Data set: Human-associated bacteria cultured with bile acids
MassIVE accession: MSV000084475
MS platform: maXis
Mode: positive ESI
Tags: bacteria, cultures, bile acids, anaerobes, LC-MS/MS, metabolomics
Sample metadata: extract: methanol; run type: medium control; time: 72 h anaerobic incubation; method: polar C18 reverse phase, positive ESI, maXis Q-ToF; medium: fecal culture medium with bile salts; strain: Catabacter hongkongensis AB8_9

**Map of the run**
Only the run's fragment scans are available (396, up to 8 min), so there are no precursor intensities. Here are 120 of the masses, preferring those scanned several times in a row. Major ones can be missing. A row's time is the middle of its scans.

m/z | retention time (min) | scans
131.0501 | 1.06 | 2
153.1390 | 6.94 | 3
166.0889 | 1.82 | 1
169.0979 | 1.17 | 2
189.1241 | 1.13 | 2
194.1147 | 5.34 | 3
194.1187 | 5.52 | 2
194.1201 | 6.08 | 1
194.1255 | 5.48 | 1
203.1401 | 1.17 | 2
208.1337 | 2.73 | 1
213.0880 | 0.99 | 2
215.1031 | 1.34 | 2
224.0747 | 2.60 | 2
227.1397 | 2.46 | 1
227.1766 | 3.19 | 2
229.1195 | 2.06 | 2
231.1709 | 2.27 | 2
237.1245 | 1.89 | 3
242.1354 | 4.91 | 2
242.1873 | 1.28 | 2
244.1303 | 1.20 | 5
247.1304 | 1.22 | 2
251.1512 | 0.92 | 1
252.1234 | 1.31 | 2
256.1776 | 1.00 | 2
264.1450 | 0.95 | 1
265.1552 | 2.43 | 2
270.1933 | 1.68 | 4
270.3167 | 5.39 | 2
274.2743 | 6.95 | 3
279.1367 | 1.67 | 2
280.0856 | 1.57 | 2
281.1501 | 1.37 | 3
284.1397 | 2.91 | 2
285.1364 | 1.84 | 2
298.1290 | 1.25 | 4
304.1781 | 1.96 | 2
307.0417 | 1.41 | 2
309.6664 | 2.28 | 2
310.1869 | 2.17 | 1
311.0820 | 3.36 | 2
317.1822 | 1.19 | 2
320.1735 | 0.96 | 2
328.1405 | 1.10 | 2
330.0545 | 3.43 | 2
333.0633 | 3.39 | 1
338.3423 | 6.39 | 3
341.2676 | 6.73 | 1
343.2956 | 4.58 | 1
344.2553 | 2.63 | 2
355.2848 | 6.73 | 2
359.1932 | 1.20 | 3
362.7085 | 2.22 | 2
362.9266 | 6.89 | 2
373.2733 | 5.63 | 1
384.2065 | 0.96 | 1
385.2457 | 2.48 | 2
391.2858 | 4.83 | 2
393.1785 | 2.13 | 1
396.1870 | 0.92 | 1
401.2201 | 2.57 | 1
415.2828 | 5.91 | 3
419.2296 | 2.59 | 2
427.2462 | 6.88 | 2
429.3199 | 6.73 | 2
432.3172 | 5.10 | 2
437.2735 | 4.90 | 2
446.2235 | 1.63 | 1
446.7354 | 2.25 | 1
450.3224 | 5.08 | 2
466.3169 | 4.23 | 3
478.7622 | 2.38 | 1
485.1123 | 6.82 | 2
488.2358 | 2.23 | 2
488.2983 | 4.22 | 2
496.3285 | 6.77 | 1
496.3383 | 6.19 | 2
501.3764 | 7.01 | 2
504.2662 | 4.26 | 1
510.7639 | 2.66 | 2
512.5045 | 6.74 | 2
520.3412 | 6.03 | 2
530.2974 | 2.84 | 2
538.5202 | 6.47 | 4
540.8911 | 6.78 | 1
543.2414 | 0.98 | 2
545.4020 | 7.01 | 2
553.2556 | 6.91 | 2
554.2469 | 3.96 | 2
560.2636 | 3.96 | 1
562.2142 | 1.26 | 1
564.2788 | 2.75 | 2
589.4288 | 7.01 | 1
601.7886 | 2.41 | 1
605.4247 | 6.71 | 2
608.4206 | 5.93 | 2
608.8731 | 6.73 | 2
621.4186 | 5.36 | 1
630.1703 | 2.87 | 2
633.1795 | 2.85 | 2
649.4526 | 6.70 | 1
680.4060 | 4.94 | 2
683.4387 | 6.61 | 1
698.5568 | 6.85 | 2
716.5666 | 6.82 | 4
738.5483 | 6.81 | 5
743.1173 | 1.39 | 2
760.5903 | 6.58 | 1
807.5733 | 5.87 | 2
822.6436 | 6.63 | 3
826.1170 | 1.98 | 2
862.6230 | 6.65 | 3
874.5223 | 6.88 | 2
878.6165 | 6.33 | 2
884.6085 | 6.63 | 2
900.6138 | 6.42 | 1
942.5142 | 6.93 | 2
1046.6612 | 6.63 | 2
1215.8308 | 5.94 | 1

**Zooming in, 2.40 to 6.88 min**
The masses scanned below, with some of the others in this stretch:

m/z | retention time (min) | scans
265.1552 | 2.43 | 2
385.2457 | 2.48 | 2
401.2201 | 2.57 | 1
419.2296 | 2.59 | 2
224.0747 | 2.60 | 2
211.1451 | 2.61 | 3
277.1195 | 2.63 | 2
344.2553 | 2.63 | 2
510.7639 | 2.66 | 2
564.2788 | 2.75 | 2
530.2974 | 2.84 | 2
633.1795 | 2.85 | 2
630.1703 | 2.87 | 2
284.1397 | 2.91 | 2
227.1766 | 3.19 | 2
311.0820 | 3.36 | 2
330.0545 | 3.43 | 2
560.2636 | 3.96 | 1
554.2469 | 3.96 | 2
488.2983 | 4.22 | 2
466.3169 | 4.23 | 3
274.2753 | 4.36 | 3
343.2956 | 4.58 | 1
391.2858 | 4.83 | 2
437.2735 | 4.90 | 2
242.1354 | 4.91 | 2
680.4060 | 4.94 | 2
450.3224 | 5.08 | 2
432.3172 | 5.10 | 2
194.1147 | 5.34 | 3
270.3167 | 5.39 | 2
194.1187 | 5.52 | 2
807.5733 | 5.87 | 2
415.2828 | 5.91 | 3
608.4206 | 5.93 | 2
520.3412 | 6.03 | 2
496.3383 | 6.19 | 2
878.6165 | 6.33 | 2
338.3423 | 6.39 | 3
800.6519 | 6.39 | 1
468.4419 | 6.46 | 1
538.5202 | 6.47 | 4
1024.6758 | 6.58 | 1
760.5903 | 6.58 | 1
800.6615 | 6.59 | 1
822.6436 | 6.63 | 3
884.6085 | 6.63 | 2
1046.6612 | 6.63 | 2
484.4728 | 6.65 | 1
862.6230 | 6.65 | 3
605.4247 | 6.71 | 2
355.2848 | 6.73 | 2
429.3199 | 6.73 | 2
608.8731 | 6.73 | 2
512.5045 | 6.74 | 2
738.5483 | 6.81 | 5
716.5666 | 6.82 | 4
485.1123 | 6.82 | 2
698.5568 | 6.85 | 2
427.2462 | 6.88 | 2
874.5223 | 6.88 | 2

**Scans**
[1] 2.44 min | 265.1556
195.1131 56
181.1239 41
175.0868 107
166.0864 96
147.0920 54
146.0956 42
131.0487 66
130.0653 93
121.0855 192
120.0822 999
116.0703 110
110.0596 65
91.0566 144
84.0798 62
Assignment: C14H21N2O3+; most likely C14H20N2O3 as [M+H]+. No structure assigned.

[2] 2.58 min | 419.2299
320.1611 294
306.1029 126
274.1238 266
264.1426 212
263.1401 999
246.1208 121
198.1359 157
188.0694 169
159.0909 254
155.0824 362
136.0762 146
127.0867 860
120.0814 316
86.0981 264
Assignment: C21H31N4O5+; most likely C21H30N4O5 as [M+H]+. No structure assigned. A better scan would help confirm this.
Candidates for C21H30N4O5 [M+H]+, with the chance of each:
- CC(C)C(N)C(=O)NCC(=O)N1CCCC1C(=O)NC(Cc1ccccc1)C(=O)O (in silico): 0.16
- other: 0.84
Annotated peaks:
- m/z 320.1611 C16H22N3O4+ (C5H9NO lost)
- m/z 274.1238 C19H16NO+
- m/z 263.1401 C14H19N2O3+
- m/z 188.0694 C9H8N4O+•
- m/z 159.0909 C10H11N2+
- m/z 155.0824 C7H11N2O2+
- m/z 136.0762 C8H10NO+
- m/z 127.0867 C6H11N2O+
- m/z 120.0814 C8H10N+

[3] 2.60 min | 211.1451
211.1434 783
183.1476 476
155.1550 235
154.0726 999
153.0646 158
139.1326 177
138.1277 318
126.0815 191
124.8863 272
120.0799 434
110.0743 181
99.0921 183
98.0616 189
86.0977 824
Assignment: Best ion formula, uncertain: C11H19N2O2+.

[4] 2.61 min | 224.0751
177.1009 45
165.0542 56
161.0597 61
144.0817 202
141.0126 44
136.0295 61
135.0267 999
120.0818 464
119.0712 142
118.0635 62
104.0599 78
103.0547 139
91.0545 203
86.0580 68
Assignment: Tentatively 2-benzyl-1,3-thiazolidine-4-carboxylic acid, O=C(O)C1CSC(Cc2ccccc2)N1 (C11H13NO2S, [M+H]+). Class: Carboxylic acids and derivatives. A better scan would help confirm this.
Candidates for C11H13NO2S [M+H]+, with the chance of each:
- 2-benzyl-1,3-thiazolidine-4-carboxylic acid, O=C(O)C1CSC(Cc2ccccc2)N1: 0.61
- 2-(4-methylphenyl)-1,3-thiazolidine-4-carboxylic acid, Cc1ccc(C2NC(C(=O)O)CS2)cc1: 0.04
- other: 0.35
Annotated peaks:
- m/z 161.0597 C10H9O2+ (CH5NS lost)
- m/z 144.0817 C10H10N+ (CH4O2S lost)
- m/z 135.0267 C8H7S+ (C3H7NO2 lost)
- m/z 103.0547 C8H7+
- m/z 91.0545 C7H7+

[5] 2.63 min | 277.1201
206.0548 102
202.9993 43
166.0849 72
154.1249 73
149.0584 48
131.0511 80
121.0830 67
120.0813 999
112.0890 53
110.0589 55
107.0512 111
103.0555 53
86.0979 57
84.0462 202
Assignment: Ion formula C14H17N2O4+; adduct and structure open. Class: Carboxylic acids and derivatives. A better scan would help confirm this.
Candidates for C14H18N2O5 [M+H-H2O]+, with the chance of each:
- Glutamylphenylalanine, NC(CCC(=O)NC(Cc1ccccc1)C(=O)O)C(=O)O: 0.21
- other: 0.79
Annotated peaks:
- m/z 120.0813 C8H10N+

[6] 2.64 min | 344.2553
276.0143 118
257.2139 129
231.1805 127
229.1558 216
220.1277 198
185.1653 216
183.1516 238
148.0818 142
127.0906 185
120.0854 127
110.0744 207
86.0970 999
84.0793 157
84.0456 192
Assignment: Best ion formula, uncertain: C17H34N3O4+. A better scan would help confirm this.

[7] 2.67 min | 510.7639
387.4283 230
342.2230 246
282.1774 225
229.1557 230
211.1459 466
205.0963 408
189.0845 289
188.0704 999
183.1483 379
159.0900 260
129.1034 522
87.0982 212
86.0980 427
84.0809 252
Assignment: Fragments with one fitting formula: 84.0809 C5H10N+. Commonly read as 84.0809 (lysine or pipecolate immonium), though other structures fit. No formula scored well. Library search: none.

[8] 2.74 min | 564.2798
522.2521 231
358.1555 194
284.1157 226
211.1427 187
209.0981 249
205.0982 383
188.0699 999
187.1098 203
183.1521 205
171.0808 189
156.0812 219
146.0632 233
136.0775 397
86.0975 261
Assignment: Fragments with one fitting formula: 156.0812 C11H10N+. No formula scored well. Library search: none.

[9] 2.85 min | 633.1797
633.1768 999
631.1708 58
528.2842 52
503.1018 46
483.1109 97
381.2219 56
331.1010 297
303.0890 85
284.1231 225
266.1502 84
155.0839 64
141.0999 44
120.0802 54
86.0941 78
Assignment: Fragments with one fitting formula: 120.0802 C8H10N+. Commonly read as 120.0802 (phenylalanine immonium), though other structures fit. No formula scored well. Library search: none.

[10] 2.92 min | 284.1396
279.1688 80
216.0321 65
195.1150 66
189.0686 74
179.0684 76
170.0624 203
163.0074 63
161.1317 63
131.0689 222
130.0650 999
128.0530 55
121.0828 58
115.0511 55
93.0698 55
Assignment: Tentatively cyclo(L-Trp-L-Pro), O=C1NC(Cc2c[nH]c3ccccc23)C(=O)N2CCCC12 or a related isomer (C16H17N3O2, [M+H]+). Class: Indoles and derivatives.
Annotated peaks:
- m/z 130.0650 C9H8N+
- m/z 115.0511 C4H7N2O2+
- m/z 93.0698 C7H9+

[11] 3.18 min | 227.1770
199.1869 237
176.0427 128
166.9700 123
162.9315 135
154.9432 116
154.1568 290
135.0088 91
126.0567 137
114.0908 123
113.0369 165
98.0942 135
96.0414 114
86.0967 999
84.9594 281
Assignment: Ion formula C12H23N2O2+; adduct and structure open. A better scan would help confirm this. Much of the strong signal is not assigned to this ion.

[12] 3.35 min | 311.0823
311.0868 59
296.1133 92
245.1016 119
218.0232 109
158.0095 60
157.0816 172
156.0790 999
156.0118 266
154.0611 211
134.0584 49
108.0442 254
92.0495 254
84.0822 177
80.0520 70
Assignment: Tentatively Sulfadimethoxine, COc1cc(NS(=O)(=O)c2ccc(N)cc2)nc(OC)n1 (C12H14N4O4S, [M+H]+). Class: Benzene and substituted derivatives.
Candidates for C12H14N4O4S [M+H]+, with the chance of each:
- Sulfadimethoxine, COc1cc(NS(=O)(=O)c2ccc(N)cc2)nc(OC)n1: 0.57
- Sulfadoxine, COc1ncnc(NS(=O)(=O)c2ccc(N)cc2)c1OC: 0.16
- sulphamoprine, COc1cc(OC)nc(NS(=O)(=O)c2ccc(N)cc2)n1: 0.14
- other: 0.13
Annotated peaks:
- m/z 218.0232 C6H8N3O4S+ (C6H7N lost)
- m/z 156.0118 C6H6NO2S+
- m/z 154.0611 C6H8N3O2+
- m/z 108.0442 C6H6NO+
- m/z 92.0495 C6H6N+

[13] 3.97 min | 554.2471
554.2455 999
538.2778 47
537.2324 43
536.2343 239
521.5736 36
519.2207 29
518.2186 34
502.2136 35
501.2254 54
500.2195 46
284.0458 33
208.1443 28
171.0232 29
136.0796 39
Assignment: Mass differences fit H2O to 536.2343. Candidate ion formulas, none certain: C31H35F3N3OS+ 0.32. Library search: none.

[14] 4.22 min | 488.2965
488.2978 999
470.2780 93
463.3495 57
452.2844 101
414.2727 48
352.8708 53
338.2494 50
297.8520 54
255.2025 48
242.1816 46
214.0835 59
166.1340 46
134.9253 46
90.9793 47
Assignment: Ion formula C26H43NNaO6+; adduct and structure open. A better scan would help confirm this.

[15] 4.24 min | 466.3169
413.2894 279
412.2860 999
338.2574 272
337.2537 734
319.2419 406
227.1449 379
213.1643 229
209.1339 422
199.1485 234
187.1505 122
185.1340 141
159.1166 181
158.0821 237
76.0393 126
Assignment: Putatively glycocholic acid (C26H43NO6, [M+H]+): CC(CCC(=O)NCC(=O)O)C1CCC2C3C(O)CC4CC(O)CCC4(C)C3CC(O)C12C A positional isomer or stereoisomer could give the same spectrum. Compound class: Lipids and lipid-like molecules > Steroids and steroid derivatives.
Annotated peaks:
- m/z 412.2860 C26H38NO3+ (3 H2O lost)
- m/z 337.2537 C24H33O+
- m/z 319.2419 C24H31+
- m/z 213.1643 C16H21+
- m/z 199.1485 C15H19+
- m/z 159.1166 C12H15+
- m/z 158.0821 C7H12NO3+ (piece *C(C)CCC(=O)NCC(=O)O)

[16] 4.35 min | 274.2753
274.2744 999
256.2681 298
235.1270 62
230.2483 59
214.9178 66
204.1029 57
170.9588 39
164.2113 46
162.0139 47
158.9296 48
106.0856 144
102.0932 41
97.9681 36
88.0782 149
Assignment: Best ion formula, uncertain: C16H36NO2+.

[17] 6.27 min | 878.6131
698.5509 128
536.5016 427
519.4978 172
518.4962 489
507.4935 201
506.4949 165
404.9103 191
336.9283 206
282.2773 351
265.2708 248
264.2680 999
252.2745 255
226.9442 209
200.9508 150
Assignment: Best ion formula, uncertain: C46H89NO12P+.

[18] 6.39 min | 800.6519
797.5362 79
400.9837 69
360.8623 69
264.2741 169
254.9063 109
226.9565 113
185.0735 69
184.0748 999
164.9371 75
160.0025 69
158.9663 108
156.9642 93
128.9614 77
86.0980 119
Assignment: ether phosphatidylcholine; PC O-38:2; C46H90NO7P; [M+H]+. Sum composition; the individual chains are not resolved.
Annotated peaks:
- m/z 184.0748 C12H10NO+

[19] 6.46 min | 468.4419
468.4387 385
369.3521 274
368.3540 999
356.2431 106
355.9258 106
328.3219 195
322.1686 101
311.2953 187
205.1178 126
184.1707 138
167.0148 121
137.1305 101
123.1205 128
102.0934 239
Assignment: Ion formula C29H58NO3+; adduct and structure open.
Candidates for C29H57NO3 [M+H]+, with the chance of each:
- CCCCCCCCCCCCCCCCCC(=O)OCCN1C(C)(C)CC(O)CC1(C)C: 0.10
- other: 0.90
Annotated peaks:
- m/z 468.4387 C29H58NO3+ (precursor)
- m/z 369.3521 C27H45+
- m/z 368.3540 C23H46NO2+
- m/z 328.3219 C20H42NO2+
- m/z 311.2953 C20H39O2+
- m/z 184.1707 C11H22NO+

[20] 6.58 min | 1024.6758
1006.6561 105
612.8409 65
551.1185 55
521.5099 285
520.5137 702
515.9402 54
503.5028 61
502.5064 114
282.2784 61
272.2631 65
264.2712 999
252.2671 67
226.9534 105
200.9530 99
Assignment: Best ion formula, uncertain: C52H98NO18+.

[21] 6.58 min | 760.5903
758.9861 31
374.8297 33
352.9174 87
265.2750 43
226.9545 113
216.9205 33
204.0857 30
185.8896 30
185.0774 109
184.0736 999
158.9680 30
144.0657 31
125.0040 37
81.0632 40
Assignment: Best ion formula, uncertain: C42H83NO8P+. A better scan would help confirm this.
Annotated peaks:
- m/z 184.0736 C5H15NO4P+

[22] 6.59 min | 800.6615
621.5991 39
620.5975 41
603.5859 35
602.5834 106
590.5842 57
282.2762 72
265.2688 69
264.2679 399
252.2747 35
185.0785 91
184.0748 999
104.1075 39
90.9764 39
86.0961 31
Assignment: C46H89NO9, [M+H]+: HexCer 40:1;O3 or an isomer (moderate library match). Only the total of carbons and double bonds is known. Belongs to hexosylceramide.
Annotated peaks:
- m/z 620.5975 C40H78NO3+
- m/z 264.2679 C18H34N+
- m/z 184.0748 C12H10NO+

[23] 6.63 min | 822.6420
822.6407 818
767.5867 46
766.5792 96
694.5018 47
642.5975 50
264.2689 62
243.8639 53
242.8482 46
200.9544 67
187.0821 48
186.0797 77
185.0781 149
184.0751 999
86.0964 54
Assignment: Comes out with scan 22, and together they fit one molecule, C46H89NO9, as [M+H]+ there and [M+Na]+ here. Going by this scan only: A weak lead: PC O-40:5, C48H88NO7P, [M+H]+. A better scan would help confirm this.
Annotated peaks:
- m/z 822.6407 C48H89NO7P+ (precursor)
- m/z 264.2689 C18H34N+
- m/z 184.0751 C12H10NO+
- m/z 86.0964 C5H12N+

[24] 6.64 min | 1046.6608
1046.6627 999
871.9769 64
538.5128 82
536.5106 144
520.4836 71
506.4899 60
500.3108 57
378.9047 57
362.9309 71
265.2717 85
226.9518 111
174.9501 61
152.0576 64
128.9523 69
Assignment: Best ion formula, uncertain: C52H97NNaO18+. Another ion of the same compound would help confirm this.

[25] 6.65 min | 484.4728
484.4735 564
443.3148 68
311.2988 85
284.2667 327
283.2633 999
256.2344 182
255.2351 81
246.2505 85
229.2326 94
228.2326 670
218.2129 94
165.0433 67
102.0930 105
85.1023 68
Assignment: Ion formula C30H62NO3+; adduct and structure open.
Annotated peaks:
- m/z 283.2633 C18H35O2+
- m/z 228.2326 C14H30NO+

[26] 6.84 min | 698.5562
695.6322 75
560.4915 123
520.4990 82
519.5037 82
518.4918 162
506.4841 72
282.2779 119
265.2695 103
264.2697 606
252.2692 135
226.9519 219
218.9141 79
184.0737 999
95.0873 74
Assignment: Lipid: HexCer 18:1;O2/16:1 (C40H75NO8, [M+H]+).
Annotated peaks:
- m/z 560.4915 C32H66NO6+
- m/z 518.4918 C34H64NO2+
- m/z 282.2779 C18H36NO+
- m/z 264.2697 C18H34N+
- m/z 252.2692 C17H34N+

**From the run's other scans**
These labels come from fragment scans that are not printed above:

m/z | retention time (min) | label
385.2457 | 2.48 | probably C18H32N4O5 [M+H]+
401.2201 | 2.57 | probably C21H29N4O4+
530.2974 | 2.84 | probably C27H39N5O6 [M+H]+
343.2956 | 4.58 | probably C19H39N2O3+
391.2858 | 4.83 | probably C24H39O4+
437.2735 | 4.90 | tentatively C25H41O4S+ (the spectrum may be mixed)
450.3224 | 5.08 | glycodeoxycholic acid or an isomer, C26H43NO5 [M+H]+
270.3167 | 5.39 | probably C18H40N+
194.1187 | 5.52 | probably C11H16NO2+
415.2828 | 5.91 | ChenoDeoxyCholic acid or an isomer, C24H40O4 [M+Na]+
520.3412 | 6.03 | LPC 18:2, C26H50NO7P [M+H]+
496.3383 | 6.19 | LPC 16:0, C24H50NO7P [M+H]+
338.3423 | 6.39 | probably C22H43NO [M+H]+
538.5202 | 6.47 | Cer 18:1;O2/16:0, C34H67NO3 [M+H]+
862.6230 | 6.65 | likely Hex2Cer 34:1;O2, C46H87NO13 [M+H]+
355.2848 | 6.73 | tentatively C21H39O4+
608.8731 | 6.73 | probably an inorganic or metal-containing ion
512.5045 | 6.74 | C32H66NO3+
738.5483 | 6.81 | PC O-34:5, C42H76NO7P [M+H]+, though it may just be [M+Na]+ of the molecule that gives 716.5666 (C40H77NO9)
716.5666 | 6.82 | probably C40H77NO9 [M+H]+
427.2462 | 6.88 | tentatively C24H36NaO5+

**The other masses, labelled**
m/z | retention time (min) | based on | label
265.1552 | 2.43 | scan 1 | probably C14H20N2O3 [M+H]+
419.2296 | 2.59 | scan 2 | probably C21H30N4O5 [M+H]+
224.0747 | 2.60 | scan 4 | tentatively 2-benzyl-1,3-thiazolidine-4-carboxylic acid, C11H13NO2S [M+H]+
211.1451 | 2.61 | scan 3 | tentatively C11H19N2O2+
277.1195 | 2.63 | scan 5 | probably C14H17N2O4+
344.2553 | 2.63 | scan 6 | tentatively C17H34N3O4+
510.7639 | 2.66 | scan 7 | no label
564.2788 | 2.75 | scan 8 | no label
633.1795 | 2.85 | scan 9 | no label
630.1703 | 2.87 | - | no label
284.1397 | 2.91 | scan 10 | tentatively cyclo(L-Trp-L-Pro) or an isomer, C16H17N3O2 [M+H]+
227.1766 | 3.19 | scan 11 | probably C12H23N2O2+ (the spectrum may be mixed)
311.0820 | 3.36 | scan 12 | tentatively Sulfadimethoxine, C12H14N4O4S [M+H]+, often an added standard
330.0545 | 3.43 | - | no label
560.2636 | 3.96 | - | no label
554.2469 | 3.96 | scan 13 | no label
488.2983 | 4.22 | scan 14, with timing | probably [M+Na]+ of the molecule that gives 466.3169 (putatively glycocholic acid)
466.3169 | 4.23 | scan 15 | putatively glycocholic acid, C26H43NO6 [M+H]+
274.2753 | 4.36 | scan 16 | tentatively C16H36NO2+
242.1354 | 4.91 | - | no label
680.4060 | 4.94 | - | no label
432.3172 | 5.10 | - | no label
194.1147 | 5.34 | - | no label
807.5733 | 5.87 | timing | probably [2M+Na]+ of the molecule that gives 415.2828 (ChenoDeoxyCholic acid or an isomer)
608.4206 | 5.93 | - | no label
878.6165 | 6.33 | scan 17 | tentatively C46H89NO12P+
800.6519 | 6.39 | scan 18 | PC O-38:2, C46H90NO7P [M+H]+
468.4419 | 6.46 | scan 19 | C29H58NO3+
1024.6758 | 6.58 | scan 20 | tentatively C52H98NO18+
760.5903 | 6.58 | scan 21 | tentatively C42H83NO8P+
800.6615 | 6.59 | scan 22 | tentatively HexCer 40:1;O3 or an isomer, C46H89NO9 [M+H]+
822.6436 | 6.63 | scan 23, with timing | tentatively PC O-40:5, C48H88NO7P [M+H]+, though it may just be [M+Na]+ of the molecule that gives 800.6615 (tentatively HexCer 40:1;O3 or an isomer)
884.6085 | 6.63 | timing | probably [M+Na]+ of the molecule that gives 862.6230 (likely Hex2Cer 34:1;O2)
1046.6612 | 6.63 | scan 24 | tentatively C52H97NNaO18+
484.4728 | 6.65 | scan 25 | C30H62NO3+
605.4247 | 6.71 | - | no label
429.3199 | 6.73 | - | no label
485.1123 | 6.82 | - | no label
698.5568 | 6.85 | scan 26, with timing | HexCer 18:1;O2/16:1, C40H75NO8 [M+H]+, though it may just be [M+H-H2O]+ of the molecule that gives 716.5666 (C40H77NO9)
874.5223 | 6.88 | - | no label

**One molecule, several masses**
- At 4.23 min, 2 masses probably come from one molecule, putatively glycocholic acid (C26H43NO6): 466.3169 [M+H]+ and 488.2983 [M+Na]+.
- At 5.91 min, 2 masses probably come from one molecule, ChenoDeoxyCholic acid or an isomer (C24H40O4): 415.2828 [M+Na]+ and 807.5733 [2M+Na]+.
- At 6.65 min, 2 masses probably come from one molecule, likely Hex2Cer 34:1;O2 (C46H87NO13): 862.6230 [M+H]+ and 884.6085 [M+Na]+.